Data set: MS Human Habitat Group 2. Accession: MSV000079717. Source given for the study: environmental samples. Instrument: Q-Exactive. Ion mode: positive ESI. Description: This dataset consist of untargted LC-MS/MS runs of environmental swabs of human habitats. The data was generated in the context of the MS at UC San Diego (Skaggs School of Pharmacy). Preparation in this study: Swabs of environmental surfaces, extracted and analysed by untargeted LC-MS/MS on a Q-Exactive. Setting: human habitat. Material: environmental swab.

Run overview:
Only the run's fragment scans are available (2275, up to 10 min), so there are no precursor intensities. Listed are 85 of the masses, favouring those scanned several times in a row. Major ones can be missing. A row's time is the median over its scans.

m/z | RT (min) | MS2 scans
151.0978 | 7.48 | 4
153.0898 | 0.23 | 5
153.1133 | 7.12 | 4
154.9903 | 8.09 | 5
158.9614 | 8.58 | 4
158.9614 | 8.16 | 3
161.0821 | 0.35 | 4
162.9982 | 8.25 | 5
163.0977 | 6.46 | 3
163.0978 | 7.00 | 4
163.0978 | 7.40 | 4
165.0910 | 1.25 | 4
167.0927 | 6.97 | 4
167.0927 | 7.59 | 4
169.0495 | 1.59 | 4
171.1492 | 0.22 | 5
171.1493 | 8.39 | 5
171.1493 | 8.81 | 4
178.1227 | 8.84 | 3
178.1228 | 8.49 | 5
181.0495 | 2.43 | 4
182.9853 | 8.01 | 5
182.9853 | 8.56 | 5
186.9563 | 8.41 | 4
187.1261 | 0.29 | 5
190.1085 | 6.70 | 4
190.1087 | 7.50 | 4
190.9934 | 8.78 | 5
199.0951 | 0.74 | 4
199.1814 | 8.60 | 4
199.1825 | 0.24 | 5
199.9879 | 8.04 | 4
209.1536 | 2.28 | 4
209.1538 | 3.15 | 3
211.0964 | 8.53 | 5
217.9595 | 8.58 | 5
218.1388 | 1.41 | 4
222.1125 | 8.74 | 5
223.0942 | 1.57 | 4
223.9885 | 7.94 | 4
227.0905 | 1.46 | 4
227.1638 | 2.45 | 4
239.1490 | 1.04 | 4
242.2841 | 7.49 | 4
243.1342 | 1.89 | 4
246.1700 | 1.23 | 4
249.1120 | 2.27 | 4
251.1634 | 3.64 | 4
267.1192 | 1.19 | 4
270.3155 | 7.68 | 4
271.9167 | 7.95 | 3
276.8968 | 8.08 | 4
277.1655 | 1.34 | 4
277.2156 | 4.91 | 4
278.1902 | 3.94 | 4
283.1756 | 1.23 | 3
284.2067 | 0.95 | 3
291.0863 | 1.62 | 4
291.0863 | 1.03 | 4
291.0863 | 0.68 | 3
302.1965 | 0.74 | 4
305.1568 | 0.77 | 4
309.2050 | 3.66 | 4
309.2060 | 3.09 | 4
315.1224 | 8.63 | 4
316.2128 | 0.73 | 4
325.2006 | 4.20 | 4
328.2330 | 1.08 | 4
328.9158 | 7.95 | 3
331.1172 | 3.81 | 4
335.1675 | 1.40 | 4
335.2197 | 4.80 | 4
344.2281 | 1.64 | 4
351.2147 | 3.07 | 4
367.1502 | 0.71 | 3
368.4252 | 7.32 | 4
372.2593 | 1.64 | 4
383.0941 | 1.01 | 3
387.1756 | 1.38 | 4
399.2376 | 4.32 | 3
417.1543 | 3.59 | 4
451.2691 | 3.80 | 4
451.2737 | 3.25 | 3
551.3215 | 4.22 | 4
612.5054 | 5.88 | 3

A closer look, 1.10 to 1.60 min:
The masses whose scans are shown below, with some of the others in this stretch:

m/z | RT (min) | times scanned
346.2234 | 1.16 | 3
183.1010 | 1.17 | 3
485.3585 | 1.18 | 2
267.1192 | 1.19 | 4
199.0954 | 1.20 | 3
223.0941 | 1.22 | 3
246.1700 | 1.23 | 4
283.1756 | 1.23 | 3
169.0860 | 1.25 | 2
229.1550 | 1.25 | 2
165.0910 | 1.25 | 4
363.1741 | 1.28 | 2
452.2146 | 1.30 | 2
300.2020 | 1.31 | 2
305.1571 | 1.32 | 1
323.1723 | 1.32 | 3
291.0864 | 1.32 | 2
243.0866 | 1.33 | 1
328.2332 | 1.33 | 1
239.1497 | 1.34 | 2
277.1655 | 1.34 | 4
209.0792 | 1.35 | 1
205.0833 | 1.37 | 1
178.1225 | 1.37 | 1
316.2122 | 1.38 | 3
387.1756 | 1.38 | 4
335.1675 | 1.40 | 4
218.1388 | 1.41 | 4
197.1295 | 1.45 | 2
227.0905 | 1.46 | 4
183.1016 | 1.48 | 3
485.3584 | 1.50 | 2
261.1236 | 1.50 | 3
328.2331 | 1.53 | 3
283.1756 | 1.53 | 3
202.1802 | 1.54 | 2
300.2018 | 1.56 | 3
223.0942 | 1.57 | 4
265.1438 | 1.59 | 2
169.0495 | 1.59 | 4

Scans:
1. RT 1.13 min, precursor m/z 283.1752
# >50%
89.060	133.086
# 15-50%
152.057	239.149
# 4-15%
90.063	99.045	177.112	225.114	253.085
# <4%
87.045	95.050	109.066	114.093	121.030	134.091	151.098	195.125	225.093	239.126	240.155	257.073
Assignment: Likely Hexaethylene glycol, OCCOCCOCCOCCOCCOCCO (C12H26O7, [M+H]+). (p = 0.82). Class: Organooxygen compounds. A better scan would help confirm this.
Possible structures for C12H26O7 [M+H]+ (probability):
Hexaethylene glycol, OCCOCCOCCOCCOCCOCCO (82%)
something else (18%)
Assigned peaks:
239.149 C10H23O6+ (loss of C2H4O)
177.112 C8H17O4+ (*CCOCCOCCOCCO)
133.086 C6H13O3+ (*CCOCCOCCO)
99.045 C5H7O2+
89.060 C4H9O2+ (*CCOCCO)

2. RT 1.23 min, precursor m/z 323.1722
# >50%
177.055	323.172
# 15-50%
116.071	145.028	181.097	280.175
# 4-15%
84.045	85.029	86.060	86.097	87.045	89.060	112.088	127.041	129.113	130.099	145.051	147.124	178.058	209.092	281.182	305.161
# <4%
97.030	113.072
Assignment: Likely formula C15H22N4O4 ([M+H]+, ion C15H23N4O4+). (p = 0.77).
Assigned peaks:
323.172 C15H23N4O4+ (precursor)
305.161 C15H21N4O3+ (loss of H2O)
209.092 C10H13N2O3+
181.097 C9H13N2O2+
177.055 C10H9O3+
147.124 C5H15N4O+
145.051 C7H5N4+
145.028 C9H5O2+
129.113 C5H13N4+
116.071 C5H10NO2+
87.045 C4H7O2+
86.097 C5H12N+
86.060 C4H8NO+
85.029 C4H5O2+
84.045 C4H6NO+

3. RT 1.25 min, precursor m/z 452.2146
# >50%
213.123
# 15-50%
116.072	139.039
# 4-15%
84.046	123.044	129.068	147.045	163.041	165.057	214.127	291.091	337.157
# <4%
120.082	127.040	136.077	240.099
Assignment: Likely formula C20H29N5O7 ([M+H]+, ion C20H30N5O7+). A better scan would help confirm this. (p = 0.83).
Possible structures for C20H29N5O7 [M+H]+ (probability):
NC(=O)CCC(NC(=O)C1CCC(=O)N1)C(=O)N1CCCC1C(=O)N1CCCC1C(=O)O (in silico) (18%)
something else (82%)
Assigned peaks:
213.123 C10H17N2O3+
139.039 C7H7O3+
123.044 C7H7O2+

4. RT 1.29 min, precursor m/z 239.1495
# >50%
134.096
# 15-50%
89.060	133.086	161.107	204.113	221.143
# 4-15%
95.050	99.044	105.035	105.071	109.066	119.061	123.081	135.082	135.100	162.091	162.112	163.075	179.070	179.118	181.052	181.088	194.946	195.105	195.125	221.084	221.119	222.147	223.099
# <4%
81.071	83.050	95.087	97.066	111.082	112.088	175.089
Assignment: Losses from the precursor: H2O + NH3 to 204.113. Low-mass fragments fit 161.107 C10H13N2+, 134.096 C9H12N+, 119.061 C7H7N2+, 89.060 C4H9O2+. Possible markers: 89.060 (polyethylene glycol unit).

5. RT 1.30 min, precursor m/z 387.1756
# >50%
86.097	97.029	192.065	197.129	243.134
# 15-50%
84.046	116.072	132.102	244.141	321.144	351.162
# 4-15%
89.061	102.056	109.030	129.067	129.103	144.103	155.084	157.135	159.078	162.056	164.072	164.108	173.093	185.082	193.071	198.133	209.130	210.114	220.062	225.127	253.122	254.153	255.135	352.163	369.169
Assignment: Best ion formula, uncertain: C17H27N2O8+. (p = 0.64).
Assigned peaks:
321.144 C16H21N2O5+
255.135 C12H19N2O4+
243.134 C11H19N2O4+
225.127 C16H17O+
197.129 C10H17N2O2+
192.065 C10H10NO3+
162.056 C9H8NO2+
132.102 C6H14NO2+
129.067 C5H9N2O2+
97.029 C5H5O2+
86.097 C5H12N+

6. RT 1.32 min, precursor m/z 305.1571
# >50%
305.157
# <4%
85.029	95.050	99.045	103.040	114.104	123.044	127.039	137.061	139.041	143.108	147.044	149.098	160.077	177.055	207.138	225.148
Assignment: Elutes with scan 1, and together they fit one molecule, C12H26O7, as [M+H]+ there and [M+Na]+ here. So this ion is probably C12H26NaO7+.

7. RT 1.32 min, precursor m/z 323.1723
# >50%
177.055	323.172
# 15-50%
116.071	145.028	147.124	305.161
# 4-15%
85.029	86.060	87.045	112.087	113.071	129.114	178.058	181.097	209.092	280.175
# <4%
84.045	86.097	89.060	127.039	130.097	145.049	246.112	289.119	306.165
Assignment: Likely formula C15H22N4O4 ([M+H]+, ion C15H23N4O4+). (p = 0.77).
Assigned peaks:
323.172 C15H23N4O4+ (precursor)
305.161 C15H21N4O3+ (loss of H2O)
209.092 C10H13N2O3+
181.097 C9H13N2O2+
177.055 C10H9O3+
147.124 C5H15N4O+
145.028 C9H5O2+
129.114 C5H13N4+
116.071 C5H10NO2+
113.071 C5H9N2O+
112.087 C5H10N3+
87.045 C4H7O2+
86.060 C4H8NO+
85.029 C4H5O2+

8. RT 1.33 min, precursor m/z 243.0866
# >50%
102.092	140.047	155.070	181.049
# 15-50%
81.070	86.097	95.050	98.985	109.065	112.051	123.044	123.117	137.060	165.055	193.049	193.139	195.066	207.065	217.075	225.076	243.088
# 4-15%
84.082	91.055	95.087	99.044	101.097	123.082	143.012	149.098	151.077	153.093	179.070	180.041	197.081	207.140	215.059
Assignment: Losses from the precursor: H2O to 225.076, 2 H2O to 207.065, CH2O2 to 197.081, CH2O2 + H2O to 179.070. Low-mass fragments fit 123.044 C7H7O2+, 109.065 C7H9O+, 99.044 C5H7O2+, 95.050 C6H7O+, 81.070 C6H9+.

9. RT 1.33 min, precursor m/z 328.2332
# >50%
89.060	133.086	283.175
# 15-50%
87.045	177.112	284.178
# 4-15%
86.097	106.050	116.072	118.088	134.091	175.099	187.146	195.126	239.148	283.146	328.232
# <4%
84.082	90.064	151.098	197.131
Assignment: [M+NH4]+ of C14H30O7; best candidate, uncertain: CCOCCOCCOCCOCCOCCOCCO. (p = 0.60). Class: Organooxygen compounds.
Possible structures for C14H30O7 [M+NH4]+ (probability):
CCOCCOCCOCCOCCOCCOCCO (60%)
something else (40%)
Assigned peaks:
328.232 C14H34NO7+ (precursor)
283.175 C12H27O7+ (loss of C2H7N)
239.148 C10H23O6+ (loss of C4H11NO)
177.112 C8H17O4+
133.086 C6H13O3+
89.060 C4H9O2+
87.045 C4H7O2+

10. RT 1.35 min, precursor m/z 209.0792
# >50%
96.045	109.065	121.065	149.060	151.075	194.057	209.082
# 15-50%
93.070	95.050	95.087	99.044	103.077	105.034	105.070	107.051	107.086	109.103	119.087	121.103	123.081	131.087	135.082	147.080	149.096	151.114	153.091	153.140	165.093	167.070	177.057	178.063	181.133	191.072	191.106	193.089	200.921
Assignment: Low-mass fragments fit 149.096 C10H13O+, 121.065 C8H9O+, 109.065 C7H9O+, 107.086 C8H11+, 105.070 C8H9+, 99.044 C5H7O2+, 95.050 C6H7O+, 93.070 C7H9+.

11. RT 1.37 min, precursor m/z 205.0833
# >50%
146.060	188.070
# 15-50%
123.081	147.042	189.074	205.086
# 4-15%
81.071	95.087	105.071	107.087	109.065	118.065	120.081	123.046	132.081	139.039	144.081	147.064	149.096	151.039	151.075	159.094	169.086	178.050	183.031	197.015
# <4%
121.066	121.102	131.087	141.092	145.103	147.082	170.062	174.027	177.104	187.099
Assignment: Low-mass fragments fit 139.039 C7H7O3+, 132.081 C9H10N+, 109.065 C7H9O+.

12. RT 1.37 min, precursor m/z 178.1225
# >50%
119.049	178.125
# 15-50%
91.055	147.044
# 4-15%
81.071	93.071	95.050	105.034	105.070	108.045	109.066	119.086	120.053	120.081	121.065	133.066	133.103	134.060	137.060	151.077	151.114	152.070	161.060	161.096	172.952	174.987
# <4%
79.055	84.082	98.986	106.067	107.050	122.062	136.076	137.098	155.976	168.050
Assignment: Losses from the precursor: C3H9N to 119.049. Low-mass fragments fit 121.065 C8H9O+, 120.081 C8H10N+, 119.086 C9H11+, 108.045 C6H6NO+, 105.070 C8H9+, 95.050 C6H7O+, 91.055 C7H7+. Possible markers: 91.055 (benzyl or tropylium).

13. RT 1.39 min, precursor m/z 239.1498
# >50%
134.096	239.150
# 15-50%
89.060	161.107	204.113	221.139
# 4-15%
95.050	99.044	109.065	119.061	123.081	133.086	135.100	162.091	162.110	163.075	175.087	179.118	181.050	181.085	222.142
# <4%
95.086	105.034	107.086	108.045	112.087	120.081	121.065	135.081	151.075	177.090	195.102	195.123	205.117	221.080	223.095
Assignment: Best ion formula, uncertain: C10H23O6+. A better scan would help confirm this.

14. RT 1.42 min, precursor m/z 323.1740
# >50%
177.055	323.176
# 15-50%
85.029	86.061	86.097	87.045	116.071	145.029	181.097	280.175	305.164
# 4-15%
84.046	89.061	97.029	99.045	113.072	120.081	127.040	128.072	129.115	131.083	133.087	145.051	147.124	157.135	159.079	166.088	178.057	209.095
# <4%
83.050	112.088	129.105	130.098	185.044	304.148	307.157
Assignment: Losses from the precursor: H2O to 305.164. Low-mass fragments fit 147.124 C5H15N4O+, 120.081 C8H10N+, 116.071 C5H10NO2+, 87.045 C4H7O2+, 86.097 C5H12N+, 86.061 C4H8NO+, 85.029 C4H5O2+. Possible markers: 86.097 (leucine or isoleucine immonium).

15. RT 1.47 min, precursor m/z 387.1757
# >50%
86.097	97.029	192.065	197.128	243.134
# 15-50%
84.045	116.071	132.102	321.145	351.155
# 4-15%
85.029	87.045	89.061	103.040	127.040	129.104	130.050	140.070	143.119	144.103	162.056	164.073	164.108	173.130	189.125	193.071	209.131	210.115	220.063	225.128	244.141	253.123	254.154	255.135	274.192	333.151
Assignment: Best ion formula, uncertain: C17H27N2O8+. (p = 0.64).
Assigned peaks:
351.155 C17H23N2O6+ (loss of 2 H2O)
321.145 C16H21N2O5+
255.135 C12H19N2O4+
243.134 C11H19N2O4+
225.128 C16H17O+
197.128 C10H17N2O2+
192.065 C10H10NO3+
140.070 C7H10NO2+
132.102 C6H14NO2+
130.050 C5H8NO3+
116.071 C5H10NO2+
97.029 C5H5O2+
86.097 C5H12N+
84.045 C4H6NO+

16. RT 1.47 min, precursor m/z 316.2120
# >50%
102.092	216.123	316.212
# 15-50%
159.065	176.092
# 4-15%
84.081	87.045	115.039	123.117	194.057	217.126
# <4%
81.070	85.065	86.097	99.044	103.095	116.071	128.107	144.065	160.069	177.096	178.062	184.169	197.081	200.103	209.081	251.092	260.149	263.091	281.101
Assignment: [M+H]+ of C16H29NO5; best candidate, uncertain: COC(=O)CCC(=O)OCCN1C(C)(C)CC(O)CC1(C)C. (p = 0.61).
Possible structures for C16H29NO5 [M+H]+ (probability):
COC(=O)CCC(=O)OCCN1C(C)(C)CC(O)CC1(C)C (61%)
C=C(CC(=O)OC)OOCCN1C(C)(C)CC(O)CC1(C)C (6%)
COC(=O)CCC(=O)OCCN1C(C)(C)CCC(O)C1(C)C (3%)
something else (30%)
Assigned peaks:
316.212 C16H30NO5+ (precursor)
216.123 C10H18NO4+
176.092 C7H14NO4+
159.065 C7H11O4+
123.117 C9H15+
115.039 C5H7O3+
102.092 C5H12NO+
99.044 C5H7O2+
87.045 C4H7O2+
85.065 C5H9O+
84.081 C5H10N+
81.070 C6H9+

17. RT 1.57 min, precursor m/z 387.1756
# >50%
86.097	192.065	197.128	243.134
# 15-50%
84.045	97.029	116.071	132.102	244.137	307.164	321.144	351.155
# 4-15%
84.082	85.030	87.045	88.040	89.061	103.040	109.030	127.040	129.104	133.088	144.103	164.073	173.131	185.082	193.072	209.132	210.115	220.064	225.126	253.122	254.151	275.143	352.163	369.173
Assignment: Best ion formula, uncertain: C17H27N2O8+. (p = 0.64).
Assigned peaks:
351.155 C17H23N2O6+ (loss of 2 H2O)
321.144 C16H21N2O5+
254.151 C14H22O4+•
243.134 C11H19N2O4+
209.132 C16H17+
197.128 C10H17N2O2+
192.065 C10H10NO3+
144.103 C7H14NO2+
132.102 C6H14NO2+
116.071 C5H10NO2+
97.029 C5H5O2+
88.040 C3H6NO2+
86.097 C5H12N+
84.045 C4H6NO+

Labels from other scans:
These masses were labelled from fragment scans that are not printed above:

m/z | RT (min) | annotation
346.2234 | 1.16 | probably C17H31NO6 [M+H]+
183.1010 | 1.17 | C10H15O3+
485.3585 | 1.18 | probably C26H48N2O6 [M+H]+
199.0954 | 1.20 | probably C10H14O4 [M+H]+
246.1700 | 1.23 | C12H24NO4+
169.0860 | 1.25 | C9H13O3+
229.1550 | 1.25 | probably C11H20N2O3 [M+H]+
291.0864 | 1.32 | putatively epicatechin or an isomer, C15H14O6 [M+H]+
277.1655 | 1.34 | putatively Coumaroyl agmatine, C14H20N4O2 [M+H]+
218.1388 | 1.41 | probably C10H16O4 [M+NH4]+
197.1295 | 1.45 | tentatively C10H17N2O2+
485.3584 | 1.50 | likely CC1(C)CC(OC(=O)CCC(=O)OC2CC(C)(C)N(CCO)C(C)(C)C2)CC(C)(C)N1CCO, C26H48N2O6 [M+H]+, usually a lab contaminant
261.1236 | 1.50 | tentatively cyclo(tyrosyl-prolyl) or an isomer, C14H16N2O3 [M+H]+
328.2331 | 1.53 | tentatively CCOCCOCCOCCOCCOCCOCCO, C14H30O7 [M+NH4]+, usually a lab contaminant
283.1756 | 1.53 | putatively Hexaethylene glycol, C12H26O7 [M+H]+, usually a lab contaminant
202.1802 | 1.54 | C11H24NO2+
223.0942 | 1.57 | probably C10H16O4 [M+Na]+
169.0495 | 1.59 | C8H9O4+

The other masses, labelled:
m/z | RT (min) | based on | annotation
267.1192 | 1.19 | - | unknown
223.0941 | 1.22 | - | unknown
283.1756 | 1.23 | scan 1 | likely Hexaethylene glycol, C12H26O7 [M+H]+, usually a lab contaminant
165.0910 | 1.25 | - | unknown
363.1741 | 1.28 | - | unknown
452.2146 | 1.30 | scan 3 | probably C20H29N5O7 [M+H]+
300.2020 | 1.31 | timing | probably [M+NH4]+ of the molecule that gives 283.1756 (likely Hexaethylene glycol), usually a lab contaminant
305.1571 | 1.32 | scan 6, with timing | probably [M+Na]+ of the molecule that gives 283.1756 (likely Hexaethylene glycol), usually a lab contaminant
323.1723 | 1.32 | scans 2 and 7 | probably C15H22N4O4 [M+H]+
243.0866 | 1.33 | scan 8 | unknown
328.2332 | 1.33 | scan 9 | tentatively CCOCCOCCOCCOCCOCCOCCO, C14H30O7 [M+NH4]+, usually a lab contaminant
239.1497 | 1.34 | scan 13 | tentatively C10H23O6+, in a PEG-type series, so probably a contaminant
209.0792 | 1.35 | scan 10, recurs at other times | unknown (perhaps background, or a peak's tail)
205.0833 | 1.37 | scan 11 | unknown
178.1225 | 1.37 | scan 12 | unknown
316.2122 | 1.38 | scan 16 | tentatively COC(=O)CCC(=O)OCCN1C(C)(C)CC(O)CC1(C)C, C16H29NO5 [M+H]+, usually a lab contaminant
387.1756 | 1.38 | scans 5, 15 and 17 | tentatively C17H27N2O8+
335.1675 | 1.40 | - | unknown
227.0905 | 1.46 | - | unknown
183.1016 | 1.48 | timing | probably [M+H-H2O]+ of the molecule that gives 218.1388 (C10H16O4)
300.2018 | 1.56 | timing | probably [M+NH4]+ of the molecule that gives 283.1756 (putatively Hexaethylene glycol), usually a lab contaminant
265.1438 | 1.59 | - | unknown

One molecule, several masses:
- At 1.23 min, 3 masses probably come from one molecule, likely Hexaethylene glycol (C12H26O7), usually a lab contaminant: 283.1756 [M+H]+, 305.1571 [M+Na]+ and 300.2020 [M+NH4]+.
- At 1.41 min, 2 masses probably come from one molecule, C10H16O4: 218.1388 [M+NH4]+ and 183.1016 [M+H-H2O]+.
- At 1.53 min, 2 masses probably come from one molecule, putatively Hexaethylene glycol (C12H26O7), usually a lab contaminant: 283.1756 [M+H]+ and 300.2018 [M+NH4]+.